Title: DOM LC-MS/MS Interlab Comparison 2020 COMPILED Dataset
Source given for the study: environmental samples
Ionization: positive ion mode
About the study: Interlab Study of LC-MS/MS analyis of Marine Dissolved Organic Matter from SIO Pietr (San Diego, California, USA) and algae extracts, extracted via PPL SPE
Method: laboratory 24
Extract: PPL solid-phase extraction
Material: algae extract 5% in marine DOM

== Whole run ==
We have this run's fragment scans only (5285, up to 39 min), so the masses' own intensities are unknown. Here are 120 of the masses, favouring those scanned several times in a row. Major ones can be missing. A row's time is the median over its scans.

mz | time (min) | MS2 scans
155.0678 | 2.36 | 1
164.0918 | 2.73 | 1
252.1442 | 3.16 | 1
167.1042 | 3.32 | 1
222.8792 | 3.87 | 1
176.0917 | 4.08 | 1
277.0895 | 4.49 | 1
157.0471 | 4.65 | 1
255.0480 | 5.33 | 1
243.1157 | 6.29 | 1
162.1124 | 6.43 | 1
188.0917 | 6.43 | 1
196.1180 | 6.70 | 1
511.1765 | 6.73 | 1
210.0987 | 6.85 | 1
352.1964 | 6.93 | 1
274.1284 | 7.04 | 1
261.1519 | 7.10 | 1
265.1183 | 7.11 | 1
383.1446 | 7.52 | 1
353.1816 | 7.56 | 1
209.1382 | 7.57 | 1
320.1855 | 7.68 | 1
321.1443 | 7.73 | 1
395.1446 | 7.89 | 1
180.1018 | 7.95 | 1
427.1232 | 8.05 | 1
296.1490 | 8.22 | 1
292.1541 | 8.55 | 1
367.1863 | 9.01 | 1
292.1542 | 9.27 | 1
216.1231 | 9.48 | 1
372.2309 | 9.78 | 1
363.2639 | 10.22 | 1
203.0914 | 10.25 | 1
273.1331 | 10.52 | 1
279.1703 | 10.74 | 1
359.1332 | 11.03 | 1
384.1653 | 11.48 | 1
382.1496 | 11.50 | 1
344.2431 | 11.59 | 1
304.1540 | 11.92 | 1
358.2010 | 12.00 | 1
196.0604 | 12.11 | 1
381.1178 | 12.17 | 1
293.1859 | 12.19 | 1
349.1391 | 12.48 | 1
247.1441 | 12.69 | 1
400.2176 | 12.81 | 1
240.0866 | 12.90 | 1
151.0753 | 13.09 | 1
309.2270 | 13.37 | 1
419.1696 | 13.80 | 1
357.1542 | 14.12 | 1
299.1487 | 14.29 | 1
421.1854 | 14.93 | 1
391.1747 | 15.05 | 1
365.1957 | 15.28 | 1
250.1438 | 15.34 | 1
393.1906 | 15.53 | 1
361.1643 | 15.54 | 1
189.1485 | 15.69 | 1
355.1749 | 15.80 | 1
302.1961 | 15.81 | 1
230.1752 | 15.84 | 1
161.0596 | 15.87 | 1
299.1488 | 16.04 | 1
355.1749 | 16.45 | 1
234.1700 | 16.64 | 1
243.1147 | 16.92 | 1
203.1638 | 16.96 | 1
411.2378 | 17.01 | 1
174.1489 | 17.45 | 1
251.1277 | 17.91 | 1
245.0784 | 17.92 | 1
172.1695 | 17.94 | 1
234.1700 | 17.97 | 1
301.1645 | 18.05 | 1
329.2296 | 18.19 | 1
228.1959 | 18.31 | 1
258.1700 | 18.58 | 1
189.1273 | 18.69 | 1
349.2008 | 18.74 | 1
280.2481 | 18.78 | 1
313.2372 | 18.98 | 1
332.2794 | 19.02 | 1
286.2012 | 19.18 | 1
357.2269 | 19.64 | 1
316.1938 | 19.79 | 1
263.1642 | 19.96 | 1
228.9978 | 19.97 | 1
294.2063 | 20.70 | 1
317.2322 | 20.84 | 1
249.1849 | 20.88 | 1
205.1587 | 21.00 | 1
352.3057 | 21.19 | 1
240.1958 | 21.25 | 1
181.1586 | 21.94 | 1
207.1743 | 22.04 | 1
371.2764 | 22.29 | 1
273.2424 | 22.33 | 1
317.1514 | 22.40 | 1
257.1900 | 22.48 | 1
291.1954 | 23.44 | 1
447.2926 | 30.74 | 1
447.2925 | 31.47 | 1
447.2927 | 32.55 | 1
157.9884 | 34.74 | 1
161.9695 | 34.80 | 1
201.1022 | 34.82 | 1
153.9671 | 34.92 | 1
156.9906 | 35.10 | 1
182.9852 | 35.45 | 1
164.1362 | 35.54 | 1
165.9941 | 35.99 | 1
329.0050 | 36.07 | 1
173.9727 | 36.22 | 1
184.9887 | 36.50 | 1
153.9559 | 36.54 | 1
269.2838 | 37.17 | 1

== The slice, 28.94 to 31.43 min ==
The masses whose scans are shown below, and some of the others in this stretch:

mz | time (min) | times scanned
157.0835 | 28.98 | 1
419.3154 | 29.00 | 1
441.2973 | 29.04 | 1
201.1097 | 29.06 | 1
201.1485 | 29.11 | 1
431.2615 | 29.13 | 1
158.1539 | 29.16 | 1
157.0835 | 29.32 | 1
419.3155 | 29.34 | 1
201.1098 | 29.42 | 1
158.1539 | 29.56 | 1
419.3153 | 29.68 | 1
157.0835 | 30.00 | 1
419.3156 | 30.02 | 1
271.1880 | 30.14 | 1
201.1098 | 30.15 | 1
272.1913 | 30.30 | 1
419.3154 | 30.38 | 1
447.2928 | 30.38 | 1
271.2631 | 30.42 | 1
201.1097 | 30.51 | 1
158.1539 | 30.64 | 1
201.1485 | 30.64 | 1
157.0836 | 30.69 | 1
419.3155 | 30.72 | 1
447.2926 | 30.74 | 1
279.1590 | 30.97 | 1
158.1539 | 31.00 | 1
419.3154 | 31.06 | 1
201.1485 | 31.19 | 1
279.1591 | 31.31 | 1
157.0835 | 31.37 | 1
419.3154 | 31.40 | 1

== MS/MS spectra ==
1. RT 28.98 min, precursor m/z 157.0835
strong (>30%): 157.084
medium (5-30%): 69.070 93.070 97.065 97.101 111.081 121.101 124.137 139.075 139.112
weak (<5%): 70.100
Likely formula C6H14O3 ([M+Na]+, ion C6H14NaO3+).

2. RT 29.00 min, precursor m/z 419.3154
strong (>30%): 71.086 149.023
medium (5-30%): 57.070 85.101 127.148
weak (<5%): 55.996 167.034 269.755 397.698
Formula only (level 4): ion C26H43O4+; adduct uncertain.
Fragment ions:
m/z 167.034 C8H7O4+
m/z 149.023 C8H5O3+
m/z 127.148 C9H19+
m/z 85.101 C6H13+
m/z 71.086 C5H11+
m/z 57.070 C4H9+

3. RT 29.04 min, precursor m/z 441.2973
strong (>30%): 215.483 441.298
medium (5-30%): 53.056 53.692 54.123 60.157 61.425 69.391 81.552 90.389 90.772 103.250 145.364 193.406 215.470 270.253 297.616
Composition C26H42NaO4+; not identified further. Another ion of the same compound would help confirm this.

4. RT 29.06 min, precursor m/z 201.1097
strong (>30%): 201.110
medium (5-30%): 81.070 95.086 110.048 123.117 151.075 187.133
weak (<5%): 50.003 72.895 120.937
Best ion formula, uncertain: C8H18NaO4+. The call may need more than this one scan.

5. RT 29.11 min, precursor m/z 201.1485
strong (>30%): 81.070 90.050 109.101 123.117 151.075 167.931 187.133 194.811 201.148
Likely formula C11H20O3 ([M+H]+, ion C11H21O3+).
Fragment ions:
m/z 201.148 C11H21O3+ (precursor)
m/z 187.133 C10H19O3+ loss of CH2
m/z 123.117 C9H15+ loss of C2H6O3
m/z 109.101 C8H13+ loss of C3H8O3
m/z 81.070 C6H9+

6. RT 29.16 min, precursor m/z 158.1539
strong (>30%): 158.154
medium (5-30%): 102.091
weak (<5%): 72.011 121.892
Likely formula C9H19NO ([M+H]+, ion C9H20NO+).
Fragment ions:
m/z 158.154 C9H20NO+ (precursor)
m/z 102.091 C5H12NO+ loss of C4H8

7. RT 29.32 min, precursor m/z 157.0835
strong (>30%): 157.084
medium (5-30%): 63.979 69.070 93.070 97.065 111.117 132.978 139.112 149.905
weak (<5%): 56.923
Best ion formula, uncertain: C6H14NaO3+. The call may need more than this one scan.

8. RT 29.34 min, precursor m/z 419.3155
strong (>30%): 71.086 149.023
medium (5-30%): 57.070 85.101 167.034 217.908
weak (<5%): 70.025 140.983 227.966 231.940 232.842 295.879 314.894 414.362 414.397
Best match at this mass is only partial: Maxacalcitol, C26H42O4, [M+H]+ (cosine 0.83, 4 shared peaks). Tentative formulas, best first: C26H43O4+ 0.74. If right, neutral C26H42O4, [M+H]+. Under C26H43O4+: assigned product ions: 167.034 C8H7O4+, 149.023 C8H5O3+, 85.101 C6H13+, 71.086 C5H11+, 57.070 C4H9+.

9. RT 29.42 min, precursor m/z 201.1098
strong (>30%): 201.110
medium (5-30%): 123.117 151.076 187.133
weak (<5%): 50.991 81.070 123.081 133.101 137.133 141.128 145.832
Best ion formula, uncertain: C8H18NaO4+. The call may need more than this one scan.

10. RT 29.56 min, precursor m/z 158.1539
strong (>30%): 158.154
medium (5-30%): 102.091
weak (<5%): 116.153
Likely formula C9H19NO ([M+H]+, ion C9H20NO+). A better scan would help confirm this.
Fragment ions:
m/z 158.154 C9H20NO+ (precursor)
m/z 102.091 C5H12NO+ loss of C4H8

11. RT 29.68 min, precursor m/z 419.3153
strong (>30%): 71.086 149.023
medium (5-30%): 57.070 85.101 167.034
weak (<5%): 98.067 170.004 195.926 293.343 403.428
Tentative formulas, best first: C26H43O4+ 0.88. Under C26H43O4+: assigned ions: 167.034 C8H7O4+, 149.023 C8H5O3+, 85.101 C6H13+, 71.086 C5H11+, 57.070 C4H9+.

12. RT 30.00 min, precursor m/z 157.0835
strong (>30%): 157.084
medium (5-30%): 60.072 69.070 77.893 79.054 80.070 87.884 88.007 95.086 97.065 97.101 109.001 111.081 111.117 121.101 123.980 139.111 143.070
Best ion formula, uncertain: C6H14NaO3+. A better scan would help confirm this.

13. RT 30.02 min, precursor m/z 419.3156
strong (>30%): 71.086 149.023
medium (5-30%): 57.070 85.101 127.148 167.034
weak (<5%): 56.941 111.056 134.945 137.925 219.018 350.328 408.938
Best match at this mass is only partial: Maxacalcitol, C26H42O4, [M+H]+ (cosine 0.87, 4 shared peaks). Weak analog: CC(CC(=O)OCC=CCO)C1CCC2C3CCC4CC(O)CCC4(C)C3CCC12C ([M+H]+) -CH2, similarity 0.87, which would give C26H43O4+. Tentative formulas, best first: C26H43O4+ 0.82. Under C26H43O4+: fragment formulas: 167.034 C8H7O4+, 149.023 C8H5O3+, 127.148 C9H19+, 85.101 C6H13+, 71.086 C5H11+, 57.070 C4H9+.

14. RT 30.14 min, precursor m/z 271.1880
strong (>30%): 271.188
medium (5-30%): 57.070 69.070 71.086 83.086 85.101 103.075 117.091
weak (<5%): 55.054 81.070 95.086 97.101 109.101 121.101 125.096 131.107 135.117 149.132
Tentative formulas, best first: C13H28NaO4+ 0.16. Low-mass fragments fit 131.107 C7H15O2+, 117.091 C6H13O2+, 103.075 C5H11O2+, 85.101 C6H13+, 71.086 C5H11+, 69.070 C5H9+, 57.070 C4H9+, 55.054 C4H7+.

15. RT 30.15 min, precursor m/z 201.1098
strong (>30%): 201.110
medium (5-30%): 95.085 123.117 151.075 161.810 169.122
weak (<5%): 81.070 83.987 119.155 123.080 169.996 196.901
Best ion formula, uncertain: C8H18NaO4+. A better scan would help confirm this.

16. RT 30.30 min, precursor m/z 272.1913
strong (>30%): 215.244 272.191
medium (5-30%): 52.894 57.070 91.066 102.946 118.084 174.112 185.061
Low-mass fragments fit 57.070 C4H9+.

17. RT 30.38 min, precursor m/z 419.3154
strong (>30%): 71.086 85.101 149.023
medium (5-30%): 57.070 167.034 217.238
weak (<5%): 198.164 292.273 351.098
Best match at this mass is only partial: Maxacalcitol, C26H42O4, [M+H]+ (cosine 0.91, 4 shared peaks). Tentative formulas, best first: C26H43O4+ 0.86. Under C26H43O4+: peaks explained: 167.034 C8H7O4+, 149.023 C8H5O3+, 85.101 C6H13+, 71.086 C5H11+, 57.070 C4H9+.

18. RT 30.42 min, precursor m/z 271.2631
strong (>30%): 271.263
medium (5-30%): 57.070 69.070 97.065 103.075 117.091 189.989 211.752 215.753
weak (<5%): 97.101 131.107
Likely formula C17H34O2 ([M+H]+, ion C17H35O2+).
Fragment ions:
m/z 271.263 C17H35O2+ (precursor)
m/z 131.107 C7H15O2+
m/z 117.091 C6H13O2+
m/z 103.075 C5H11O2+
m/z 97.101 C7H13+
m/z 97.065 C6H9O+
m/z 69.070 C5H9+
m/z 57.070 C4H9+

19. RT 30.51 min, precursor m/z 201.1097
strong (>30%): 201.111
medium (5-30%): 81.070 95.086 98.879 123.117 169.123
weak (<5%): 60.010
Not annotated.

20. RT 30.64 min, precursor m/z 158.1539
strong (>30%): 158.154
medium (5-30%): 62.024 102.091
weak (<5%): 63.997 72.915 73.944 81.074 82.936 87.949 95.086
Likely formula C9H19NO ([M+H]+, ion C9H20NO+).

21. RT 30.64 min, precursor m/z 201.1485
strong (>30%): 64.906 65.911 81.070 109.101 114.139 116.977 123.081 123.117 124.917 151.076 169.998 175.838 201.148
Likely formula C11H20O3 ([M+H]+, ion C11H21O3+).

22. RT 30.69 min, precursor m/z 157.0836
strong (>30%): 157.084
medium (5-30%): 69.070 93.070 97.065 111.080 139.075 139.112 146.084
Best ion formula, uncertain: C6H14NaO3+. A better scan would help confirm this.

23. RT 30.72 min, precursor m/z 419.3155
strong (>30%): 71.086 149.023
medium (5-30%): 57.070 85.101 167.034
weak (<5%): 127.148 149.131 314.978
The ion is best explained as C26H43O4+.
Fragment ions:
m/z 167.034 C8H7O4+
m/z 149.023 C8H5O3+
m/z 85.101 C6H13+
m/z 71.086 C5H11+
m/z 57.070 C4H9+

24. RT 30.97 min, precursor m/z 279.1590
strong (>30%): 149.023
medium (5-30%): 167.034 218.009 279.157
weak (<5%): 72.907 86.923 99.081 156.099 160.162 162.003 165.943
Likely formula C16H22O4 ([M+H]+, ion C16H23O4+). Likely class: Benzene and substituted derivatives.
Possible structures for C16H22O4 [M+H]+ (probability):
22% Diisobutyl phthalate, CC(C)COC(=O)c1ccccc1C(=O)OCC(C)C
6% Dibutyl phthalate, CCCCOC(=O)c1ccccc1C(=O)OCCCC
5% Octyl hydrogen phthalate, CCCCCCCCOC(=O)c1ccccc1C(=O)O
67% none of these
Fragment ions:
m/z 279.157 C16H23O4+ (precursor)
m/z 167.034 C8H7O4+
m/z 149.023 C8H5O3+

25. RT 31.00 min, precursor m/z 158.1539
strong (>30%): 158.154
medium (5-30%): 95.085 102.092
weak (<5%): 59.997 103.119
Likely formula C9H19NO ([M+H]+, ion C9H20NO+).
Fragment ions:
m/z 158.154 C9H20NO+ (precursor)
m/z 102.092 C5H12NO+ loss of C4H8
m/z 95.085 C7H11+

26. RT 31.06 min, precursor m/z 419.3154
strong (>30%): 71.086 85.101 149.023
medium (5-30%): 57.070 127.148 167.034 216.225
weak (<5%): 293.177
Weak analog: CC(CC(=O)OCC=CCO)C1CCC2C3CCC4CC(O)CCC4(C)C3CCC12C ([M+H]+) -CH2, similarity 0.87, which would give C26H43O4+. Tentative formulas, best first: C26H43O4+ 0.90. Under C26H43O4+: fragments: 167.034 C8H7O4+, 149.023 C8H5O3+, 127.148 C9H19+, 85.101 C6H13+, 71.086 C5H11+, 57.070 C4H9+.

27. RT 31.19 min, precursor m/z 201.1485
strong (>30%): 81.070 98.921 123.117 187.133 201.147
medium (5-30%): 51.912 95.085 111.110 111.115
Likely formula C11H20O3 ([M+H]+, ion C11H21O3+).
Fragment ions:
m/z 201.147 C11H21O3+ (precursor)
m/z 187.133 C10H19O3+ loss of CH2
m/z 123.117 C9H15+ loss of C2H6O3
m/z 95.085 C7H11+
m/z 81.070 C6H9+

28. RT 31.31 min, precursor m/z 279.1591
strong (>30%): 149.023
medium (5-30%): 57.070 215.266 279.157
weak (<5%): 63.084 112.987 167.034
Tentatively MEHP, CCCCC(CC)COC(=O)c1ccccc1C(=O)O or a related isomer (C16H22O4, [M+H]+). Likely class: Benzene and substituted derivatives.
Possible structures for C16H22O4 [M+H]+ (probability):
32% MEHP, CCCCC(CC)COC(=O)c1ccccc1C(=O)O
4% Octyl hydrogen phthalate, CCCCCCCCOC(=O)c1ccccc1C(=O)O
64% none of these
Fragment ions:
m/z 279.157 C16H23O4+ (precursor)
m/z 149.023 C8H5O3+
m/z 57.070 C4H9+

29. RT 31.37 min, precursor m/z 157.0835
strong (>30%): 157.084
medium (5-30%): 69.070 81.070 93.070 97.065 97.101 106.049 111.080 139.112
Best ion formula, uncertain: C6H14NaO3+. The call may need more than this one scan.

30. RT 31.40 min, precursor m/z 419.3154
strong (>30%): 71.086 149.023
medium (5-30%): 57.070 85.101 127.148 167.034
The ion is best explained as C26H43O4+.
Fragment ions:
m/z 167.034 C8H7O4+
m/z 149.023 C8H5O3+
m/z 127.148 C9H19+
m/z 85.101 C6H13+
m/z 71.086 C5H11+
m/z 57.070 C4H9+

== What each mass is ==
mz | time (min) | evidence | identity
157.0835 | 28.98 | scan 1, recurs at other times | probably C6H14O3 [M+Na]+ (perhaps background, or a peak's tail)
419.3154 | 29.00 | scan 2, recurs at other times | C26H43O4+ (perhaps background, or a peak's tail)
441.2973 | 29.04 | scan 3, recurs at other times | probably C26H42NaO4+ (perhaps background, or a peak's tail)
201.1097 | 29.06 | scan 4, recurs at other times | tentatively C8H18NaO4+ (perhaps background, or a peak's tail)
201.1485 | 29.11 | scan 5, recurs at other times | probably C11H20O3 [M+H]+ (perhaps background, or a peak's tail)
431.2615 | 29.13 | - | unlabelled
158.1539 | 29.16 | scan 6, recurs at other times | probably C9H19NO [M+H]+ (perhaps background, or a peak's tail)
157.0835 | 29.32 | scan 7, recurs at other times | tentatively C6H14NaO3+ (perhaps background, or a peak's tail)
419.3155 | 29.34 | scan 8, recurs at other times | unlabelled (perhaps background, or a peak's tail)
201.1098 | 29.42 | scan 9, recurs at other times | tentatively C8H18NaO4+ (perhaps background, or a peak's tail)
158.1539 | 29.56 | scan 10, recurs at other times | probably C9H19NO [M+H]+ (perhaps background, or a peak's tail)
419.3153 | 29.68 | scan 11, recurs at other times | unlabelled (perhaps background, or a peak's tail)
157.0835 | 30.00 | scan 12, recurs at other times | tentatively C6H14NaO3+ (perhaps background, or a peak's tail)
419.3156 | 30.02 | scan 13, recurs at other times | unlabelled (perhaps background, or a peak's tail)
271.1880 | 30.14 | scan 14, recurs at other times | unlabelled (perhaps background, or a peak's tail)
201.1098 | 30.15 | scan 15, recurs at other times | tentatively C8H18NaO4+ (perhaps background, or a peak's tail)
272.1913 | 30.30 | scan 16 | unlabelled
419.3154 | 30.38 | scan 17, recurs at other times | unlabelled (perhaps background, or a peak's tail)
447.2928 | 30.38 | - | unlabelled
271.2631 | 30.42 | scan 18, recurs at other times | probably C17H34O2 [M+H]+ (perhaps background, or a peak's tail)
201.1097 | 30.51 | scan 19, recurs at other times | unlabelled (perhaps background, or a peak's tail)
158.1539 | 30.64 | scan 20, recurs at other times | probably C9H19NO [M+H]+ (perhaps background, or a peak's tail)
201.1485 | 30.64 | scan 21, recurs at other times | probably C11H20O3 [M+H]+ (perhaps background, or a peak's tail)
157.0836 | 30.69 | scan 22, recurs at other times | tentatively C6H14NaO3+ (perhaps background, or a peak's tail)
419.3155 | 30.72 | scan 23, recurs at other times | C26H43O4+ (perhaps background, or a peak's tail)
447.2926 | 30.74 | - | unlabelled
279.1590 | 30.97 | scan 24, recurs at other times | probably C16H22O4 [M+H]+ (perhaps background, or a peak's tail)
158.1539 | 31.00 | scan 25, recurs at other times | probably C9H19NO [M+H]+ (perhaps background, or a peak's tail)
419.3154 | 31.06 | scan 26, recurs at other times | unlabelled (perhaps background, or a peak's tail)
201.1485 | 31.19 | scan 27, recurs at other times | probably C11H20O3 [M+H]+ (perhaps background, or a peak's tail)
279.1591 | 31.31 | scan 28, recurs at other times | tentatively MEHP or an isomer, C16H22O4 [M+H]+, usually a lab contaminant (perhaps background, or a peak's tail)
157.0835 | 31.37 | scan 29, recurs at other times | tentatively C6H14NaO3+ (perhaps background, or a peak's tail)
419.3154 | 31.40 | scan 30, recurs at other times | C26H43O4+ (perhaps background, or a peak's tail)